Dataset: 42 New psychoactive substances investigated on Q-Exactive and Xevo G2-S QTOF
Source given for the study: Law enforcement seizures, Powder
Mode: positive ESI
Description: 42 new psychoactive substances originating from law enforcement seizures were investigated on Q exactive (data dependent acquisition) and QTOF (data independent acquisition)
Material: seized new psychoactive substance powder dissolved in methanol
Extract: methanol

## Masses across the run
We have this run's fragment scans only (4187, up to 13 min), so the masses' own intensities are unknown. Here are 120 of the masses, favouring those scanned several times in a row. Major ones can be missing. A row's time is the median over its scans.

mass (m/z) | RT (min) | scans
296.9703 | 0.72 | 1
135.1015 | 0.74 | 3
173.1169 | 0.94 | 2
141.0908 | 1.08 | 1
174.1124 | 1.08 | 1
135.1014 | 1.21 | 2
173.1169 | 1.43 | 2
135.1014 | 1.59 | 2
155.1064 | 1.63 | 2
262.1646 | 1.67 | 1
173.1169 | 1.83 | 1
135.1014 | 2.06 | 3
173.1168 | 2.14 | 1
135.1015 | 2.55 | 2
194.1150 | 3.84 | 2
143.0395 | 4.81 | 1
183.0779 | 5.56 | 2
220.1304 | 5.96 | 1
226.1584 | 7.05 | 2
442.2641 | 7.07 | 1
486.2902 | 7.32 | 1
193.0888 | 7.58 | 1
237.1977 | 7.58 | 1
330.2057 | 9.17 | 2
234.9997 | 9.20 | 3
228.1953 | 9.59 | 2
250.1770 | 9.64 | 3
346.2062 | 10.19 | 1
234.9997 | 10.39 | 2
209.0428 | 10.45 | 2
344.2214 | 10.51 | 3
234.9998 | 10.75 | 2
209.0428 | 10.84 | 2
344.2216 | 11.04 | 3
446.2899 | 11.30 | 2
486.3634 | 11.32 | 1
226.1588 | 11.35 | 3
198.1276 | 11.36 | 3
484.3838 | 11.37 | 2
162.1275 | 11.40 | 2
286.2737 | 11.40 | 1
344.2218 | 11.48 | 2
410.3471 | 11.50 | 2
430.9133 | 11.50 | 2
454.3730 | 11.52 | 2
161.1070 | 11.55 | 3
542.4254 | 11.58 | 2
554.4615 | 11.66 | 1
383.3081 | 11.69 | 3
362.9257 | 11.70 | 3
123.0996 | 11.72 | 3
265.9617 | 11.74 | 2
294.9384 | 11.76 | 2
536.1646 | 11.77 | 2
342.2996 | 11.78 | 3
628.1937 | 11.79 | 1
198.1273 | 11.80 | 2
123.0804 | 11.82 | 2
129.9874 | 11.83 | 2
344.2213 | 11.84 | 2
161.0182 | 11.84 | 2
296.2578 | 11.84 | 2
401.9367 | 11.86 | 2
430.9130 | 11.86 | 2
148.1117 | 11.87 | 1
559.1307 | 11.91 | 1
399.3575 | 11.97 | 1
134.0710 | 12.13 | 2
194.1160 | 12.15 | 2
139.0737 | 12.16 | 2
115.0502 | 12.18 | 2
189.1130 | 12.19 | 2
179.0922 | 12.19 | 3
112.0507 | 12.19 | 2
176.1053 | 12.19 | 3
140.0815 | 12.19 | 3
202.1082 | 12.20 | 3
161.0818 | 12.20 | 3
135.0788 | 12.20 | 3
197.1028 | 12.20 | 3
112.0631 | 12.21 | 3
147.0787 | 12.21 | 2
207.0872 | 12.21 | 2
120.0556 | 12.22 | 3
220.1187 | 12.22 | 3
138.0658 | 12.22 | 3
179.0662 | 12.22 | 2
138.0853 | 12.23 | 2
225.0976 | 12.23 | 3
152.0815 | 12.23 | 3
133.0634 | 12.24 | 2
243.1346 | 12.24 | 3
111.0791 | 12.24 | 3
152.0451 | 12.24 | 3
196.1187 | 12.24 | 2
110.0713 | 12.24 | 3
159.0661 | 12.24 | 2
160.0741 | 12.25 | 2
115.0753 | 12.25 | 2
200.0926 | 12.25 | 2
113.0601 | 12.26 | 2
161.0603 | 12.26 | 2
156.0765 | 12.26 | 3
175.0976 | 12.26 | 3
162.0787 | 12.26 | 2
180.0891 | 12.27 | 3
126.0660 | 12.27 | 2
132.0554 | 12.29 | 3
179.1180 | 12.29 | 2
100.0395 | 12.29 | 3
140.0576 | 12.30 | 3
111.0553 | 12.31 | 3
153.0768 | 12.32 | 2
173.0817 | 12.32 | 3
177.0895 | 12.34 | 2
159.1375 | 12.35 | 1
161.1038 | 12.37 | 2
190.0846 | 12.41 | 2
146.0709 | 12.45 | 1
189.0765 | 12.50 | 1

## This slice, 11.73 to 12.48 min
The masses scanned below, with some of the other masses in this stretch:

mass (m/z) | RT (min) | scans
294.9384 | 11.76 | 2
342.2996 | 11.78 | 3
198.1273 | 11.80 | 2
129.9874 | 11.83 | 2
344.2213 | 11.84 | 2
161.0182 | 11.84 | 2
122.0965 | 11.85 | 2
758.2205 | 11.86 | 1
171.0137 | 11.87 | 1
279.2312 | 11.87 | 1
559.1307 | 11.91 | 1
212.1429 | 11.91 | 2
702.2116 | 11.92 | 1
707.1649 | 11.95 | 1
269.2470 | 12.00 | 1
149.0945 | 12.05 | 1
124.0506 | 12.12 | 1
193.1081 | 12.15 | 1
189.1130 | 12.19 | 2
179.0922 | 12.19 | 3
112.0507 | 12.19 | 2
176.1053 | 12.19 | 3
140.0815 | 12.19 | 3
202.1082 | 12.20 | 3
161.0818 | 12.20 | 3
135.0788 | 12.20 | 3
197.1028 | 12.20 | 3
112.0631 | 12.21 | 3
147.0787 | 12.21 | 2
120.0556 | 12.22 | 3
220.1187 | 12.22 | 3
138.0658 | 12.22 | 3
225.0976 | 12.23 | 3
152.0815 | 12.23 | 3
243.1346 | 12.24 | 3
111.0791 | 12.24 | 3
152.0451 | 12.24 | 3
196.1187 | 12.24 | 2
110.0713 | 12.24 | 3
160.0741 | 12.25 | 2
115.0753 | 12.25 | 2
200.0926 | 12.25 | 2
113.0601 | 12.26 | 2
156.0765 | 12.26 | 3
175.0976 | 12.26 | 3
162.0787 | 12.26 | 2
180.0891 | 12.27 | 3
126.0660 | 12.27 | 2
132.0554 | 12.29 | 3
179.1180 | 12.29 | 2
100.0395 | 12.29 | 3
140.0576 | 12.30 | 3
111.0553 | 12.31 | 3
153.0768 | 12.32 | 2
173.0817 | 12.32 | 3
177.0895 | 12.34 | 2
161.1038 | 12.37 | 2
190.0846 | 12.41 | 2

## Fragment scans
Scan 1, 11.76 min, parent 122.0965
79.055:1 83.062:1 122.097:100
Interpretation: Tentative composition C8H12N+. A better scan would help confirm this.

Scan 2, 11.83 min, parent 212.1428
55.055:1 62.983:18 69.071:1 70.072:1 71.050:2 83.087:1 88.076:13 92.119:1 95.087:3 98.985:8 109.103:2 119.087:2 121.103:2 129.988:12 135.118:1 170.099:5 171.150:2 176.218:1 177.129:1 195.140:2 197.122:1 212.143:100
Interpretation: Small ions: 135.118 C10H15+, 119.087 C9H11+. No confident formula. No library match.

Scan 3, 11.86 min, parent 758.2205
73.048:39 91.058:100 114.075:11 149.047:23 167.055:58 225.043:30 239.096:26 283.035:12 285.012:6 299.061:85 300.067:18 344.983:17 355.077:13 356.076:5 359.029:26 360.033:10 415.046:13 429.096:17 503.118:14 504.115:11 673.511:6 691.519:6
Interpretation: Likely siloxane background ion. Confidence 0.95.

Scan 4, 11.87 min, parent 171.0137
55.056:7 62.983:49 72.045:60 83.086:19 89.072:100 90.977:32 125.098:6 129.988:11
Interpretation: No confident formula. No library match.

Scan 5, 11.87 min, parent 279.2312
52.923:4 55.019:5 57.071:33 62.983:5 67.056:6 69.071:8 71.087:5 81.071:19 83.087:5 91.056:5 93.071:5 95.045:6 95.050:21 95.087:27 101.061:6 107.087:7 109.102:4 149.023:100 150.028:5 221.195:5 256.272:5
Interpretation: Ion formula C18H31O2+; adduct and structure open. A better scan would help confirm this.

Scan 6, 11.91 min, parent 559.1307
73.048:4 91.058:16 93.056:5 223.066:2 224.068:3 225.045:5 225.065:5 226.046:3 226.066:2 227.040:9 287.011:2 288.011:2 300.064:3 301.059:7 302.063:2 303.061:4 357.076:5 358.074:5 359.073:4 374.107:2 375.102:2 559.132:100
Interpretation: Small ions: 93.056 C3H9O3+. No confident formula. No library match.

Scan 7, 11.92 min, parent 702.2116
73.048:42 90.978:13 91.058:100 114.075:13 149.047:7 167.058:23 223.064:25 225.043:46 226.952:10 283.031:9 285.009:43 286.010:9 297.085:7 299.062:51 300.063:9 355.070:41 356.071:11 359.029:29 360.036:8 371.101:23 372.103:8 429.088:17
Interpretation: Likely siloxane background ion. Confidence 0.95.

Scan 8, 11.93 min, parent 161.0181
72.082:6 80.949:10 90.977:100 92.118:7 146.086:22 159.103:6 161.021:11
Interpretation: No confident formula. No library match.

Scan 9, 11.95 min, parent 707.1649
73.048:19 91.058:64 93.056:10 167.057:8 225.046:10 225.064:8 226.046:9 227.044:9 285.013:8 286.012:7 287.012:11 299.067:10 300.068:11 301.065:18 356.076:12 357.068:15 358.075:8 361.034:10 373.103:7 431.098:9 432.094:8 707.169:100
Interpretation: Small ions: 93.056 C3H9O3+. No confident formula. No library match.

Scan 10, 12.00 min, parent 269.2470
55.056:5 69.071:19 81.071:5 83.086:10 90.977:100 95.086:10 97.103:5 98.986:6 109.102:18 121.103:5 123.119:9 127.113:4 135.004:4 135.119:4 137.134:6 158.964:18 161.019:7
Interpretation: Tentative composition C17H33O2+. The call may need more than this one scan. Much of the strong signal is not assigned to this ion.

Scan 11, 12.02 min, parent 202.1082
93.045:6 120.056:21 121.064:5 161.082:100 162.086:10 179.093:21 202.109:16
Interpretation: Ion formula C10H12N5+; adduct and structure open. A better scan would help confirm this. Confidence 0.97.
Fragment ions: 202.109: C10H12N5+ (precursor); 161.082: C8H9N4+ (C2H3N lost); 120.056: C6H6N3+ (C4H6N2 lost); 93.045: C5H5N2+

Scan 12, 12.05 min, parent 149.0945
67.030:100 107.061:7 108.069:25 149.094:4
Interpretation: Small ions: 107.061 C6H7N2+. No confident formula. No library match.

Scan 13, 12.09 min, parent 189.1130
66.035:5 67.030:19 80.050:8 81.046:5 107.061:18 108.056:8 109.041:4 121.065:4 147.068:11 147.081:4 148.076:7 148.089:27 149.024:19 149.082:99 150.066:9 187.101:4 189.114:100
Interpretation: Ion formula C10H13N4+; adduct and structure open. This ion alone may not settle the call. Confidence 0.98.
Fragment ions: 189.114: C10H13N4+ (precursor); 149.082: C7H9N4+ (C3H4 lost); 108.056: C5H6N3+ (C5H7N lost); 107.061: C6H7N2+ (C4H6N2 lost); 80.050: C5H6N+; 67.030: C3H3N2+

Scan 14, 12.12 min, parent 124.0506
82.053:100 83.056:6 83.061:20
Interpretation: Likely formula C5H5N3O ([M+H]+, ion C5H6N3O+). Confidence 0.75.
Structure candidates for C5H5N3O [M+H]+, most likely first: Pyrazinamide, NC(=O)c1cnccn1: 0.16; 5-(isocyanatomethyl)-1H-imidazole, O=C=NCc1cnc[nH]1: 0.03; none of these: 0.81

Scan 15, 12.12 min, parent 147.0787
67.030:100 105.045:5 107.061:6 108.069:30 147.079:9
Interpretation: Small ions: 107.061 C6H7N2+. No confident formula. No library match.

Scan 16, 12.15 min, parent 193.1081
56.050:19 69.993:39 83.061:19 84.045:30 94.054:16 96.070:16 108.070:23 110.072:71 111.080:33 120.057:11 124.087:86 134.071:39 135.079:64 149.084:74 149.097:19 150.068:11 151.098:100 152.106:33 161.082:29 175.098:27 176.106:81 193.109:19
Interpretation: Tentative composition C9H13N4O+. Confidence 0.75.
Fragment ions: 193.109: C9H13N4O+ (precursor); 176.106: C9H12N4+•; 175.098: C9H11N4+ (H2O lost); 161.082: C8H9N4+ (CH4O lost); 152.106: C7H12N4+•; 151.098: C7H11N4+ (C2H2O lost); 135.079: C7H9N3+•; 134.071: C7H8N3+ (C2H5NO lost); 124.087: C6H10N3+ (C3H3NO lost); 110.072: C5H8N3+ (C4H5NO lost); 84.045: C4H6NO+; 83.061: C4H7N2+; 56.050: C3H6N+

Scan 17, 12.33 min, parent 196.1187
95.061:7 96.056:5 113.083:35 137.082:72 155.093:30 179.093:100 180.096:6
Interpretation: Ion formula C8H14N5O+; adduct and structure open. Confidence 0.98.
Fragment ions: 179.093: C8H11N4O+ (NH3 lost); 155.093: C6H11N4O+ (C2H3N lost); 137.082: C6H9N4+ (C2H5NO lost); 113.083: C4H9N4+ (C4H5NO lost); 96.056: C4H6N3+; 95.061: C5H7N2+

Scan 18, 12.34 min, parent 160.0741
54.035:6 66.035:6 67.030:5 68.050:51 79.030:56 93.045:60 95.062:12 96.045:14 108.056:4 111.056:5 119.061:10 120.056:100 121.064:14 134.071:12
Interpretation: Small ions: 119.061 C7H7N2+, 96.045 C5H6NO+, 93.045 C5H5N2+, 68.050 C4H6N+, 66.035 C4H4N+, 54.035 C3H4N+. No confident formula. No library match.

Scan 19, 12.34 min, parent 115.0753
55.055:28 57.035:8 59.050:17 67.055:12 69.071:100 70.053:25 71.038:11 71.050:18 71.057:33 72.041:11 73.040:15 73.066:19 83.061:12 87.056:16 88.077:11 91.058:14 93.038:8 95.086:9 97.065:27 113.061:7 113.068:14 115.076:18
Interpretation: Likely formula C6H10O2 ([M+H]+, ion C6H11O2+). Confidence 0.99.
Fragment ions: 115.076: C6H11O2+ (precursor); 97.065: C6H9O+ (H2O lost); 73.066: C4H9O+ (C2H2O lost); 71.050: C4H7O+ (C2H4O lost); 69.071: C5H9+ (CH2O2 lost); 67.055: C5H7+ (CH4O2 lost); 59.050: C3H7O+ (C3H4O lost); 55.055: C4H7+ (C2H4O2 lost)

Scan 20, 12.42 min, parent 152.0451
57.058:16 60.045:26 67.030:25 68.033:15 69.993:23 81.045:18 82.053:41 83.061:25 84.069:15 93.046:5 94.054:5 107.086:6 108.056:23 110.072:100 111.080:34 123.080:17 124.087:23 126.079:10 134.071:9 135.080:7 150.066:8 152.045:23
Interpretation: Tentative composition C6H6N3O2+. The call may need more than this one scan. Much of the strong signal is not assigned to this ion.

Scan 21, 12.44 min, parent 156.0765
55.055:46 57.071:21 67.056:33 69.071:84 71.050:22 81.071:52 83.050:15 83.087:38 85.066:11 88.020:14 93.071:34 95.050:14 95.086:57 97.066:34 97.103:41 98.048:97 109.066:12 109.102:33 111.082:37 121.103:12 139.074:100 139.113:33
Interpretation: Tentative composition C6H10N3O2+. This ion alone may not settle the call.

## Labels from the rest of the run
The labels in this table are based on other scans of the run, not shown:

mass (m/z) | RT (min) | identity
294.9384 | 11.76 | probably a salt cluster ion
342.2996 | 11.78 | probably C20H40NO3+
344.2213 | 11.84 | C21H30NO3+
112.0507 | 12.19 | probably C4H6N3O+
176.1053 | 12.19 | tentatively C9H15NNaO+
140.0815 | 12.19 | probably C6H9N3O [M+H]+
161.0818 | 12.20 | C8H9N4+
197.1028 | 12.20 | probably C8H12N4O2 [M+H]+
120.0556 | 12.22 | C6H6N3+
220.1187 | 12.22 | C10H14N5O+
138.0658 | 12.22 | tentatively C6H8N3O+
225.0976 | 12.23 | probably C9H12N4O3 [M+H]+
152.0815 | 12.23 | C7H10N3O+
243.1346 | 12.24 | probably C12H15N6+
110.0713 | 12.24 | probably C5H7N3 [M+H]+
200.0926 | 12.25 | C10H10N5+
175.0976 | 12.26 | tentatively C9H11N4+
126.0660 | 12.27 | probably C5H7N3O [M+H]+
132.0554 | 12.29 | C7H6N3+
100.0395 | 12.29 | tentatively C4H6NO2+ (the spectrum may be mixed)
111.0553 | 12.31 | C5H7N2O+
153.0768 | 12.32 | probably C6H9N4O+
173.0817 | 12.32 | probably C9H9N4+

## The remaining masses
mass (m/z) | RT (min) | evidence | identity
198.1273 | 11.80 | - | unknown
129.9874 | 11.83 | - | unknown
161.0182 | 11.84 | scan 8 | unknown
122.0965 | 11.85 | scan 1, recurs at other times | tentatively C8H12N+ (perhaps background, or a peak's tail)
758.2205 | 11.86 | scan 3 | probably a siloxane background ion
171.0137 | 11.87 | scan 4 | unknown
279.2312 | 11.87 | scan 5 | probably C18H31O2+
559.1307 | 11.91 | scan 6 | unknown
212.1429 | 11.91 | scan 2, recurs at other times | unknown (perhaps background, or a peak's tail)
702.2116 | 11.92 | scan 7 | probably a siloxane background ion
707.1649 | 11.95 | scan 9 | unknown
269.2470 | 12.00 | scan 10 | tentatively C17H33O2+ (the spectrum may be mixed)
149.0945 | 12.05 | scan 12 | unknown
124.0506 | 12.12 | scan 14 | probably C5H5N3O [M+H]+
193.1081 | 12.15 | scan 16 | tentatively C9H13N4O+
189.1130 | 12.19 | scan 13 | probably C10H13N4+
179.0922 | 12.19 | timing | probably [M+H-H2O]+ of the molecule that gives 197.1028 (C8H12N4O2)
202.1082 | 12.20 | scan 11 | probably C10H12N5+
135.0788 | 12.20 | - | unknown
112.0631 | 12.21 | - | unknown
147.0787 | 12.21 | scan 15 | unknown
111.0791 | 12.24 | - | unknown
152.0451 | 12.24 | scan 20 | tentatively C6H6N3O2+ (the spectrum may be mixed)
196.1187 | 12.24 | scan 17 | C8H14N5O+
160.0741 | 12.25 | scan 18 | unknown
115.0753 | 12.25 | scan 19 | probably C6H10O2 [M+H]+
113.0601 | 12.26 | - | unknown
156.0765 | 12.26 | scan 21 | tentatively C6H10N3O2+
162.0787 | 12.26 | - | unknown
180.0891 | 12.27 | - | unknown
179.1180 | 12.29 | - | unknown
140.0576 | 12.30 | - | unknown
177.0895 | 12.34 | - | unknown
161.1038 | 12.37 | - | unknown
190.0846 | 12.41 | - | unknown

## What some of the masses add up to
- At 12.20 min, 2 masses probably come from one molecule, C8H12N4O2: 197.1028 [M+H]+ and 179.0922 [M+H-H2O]+.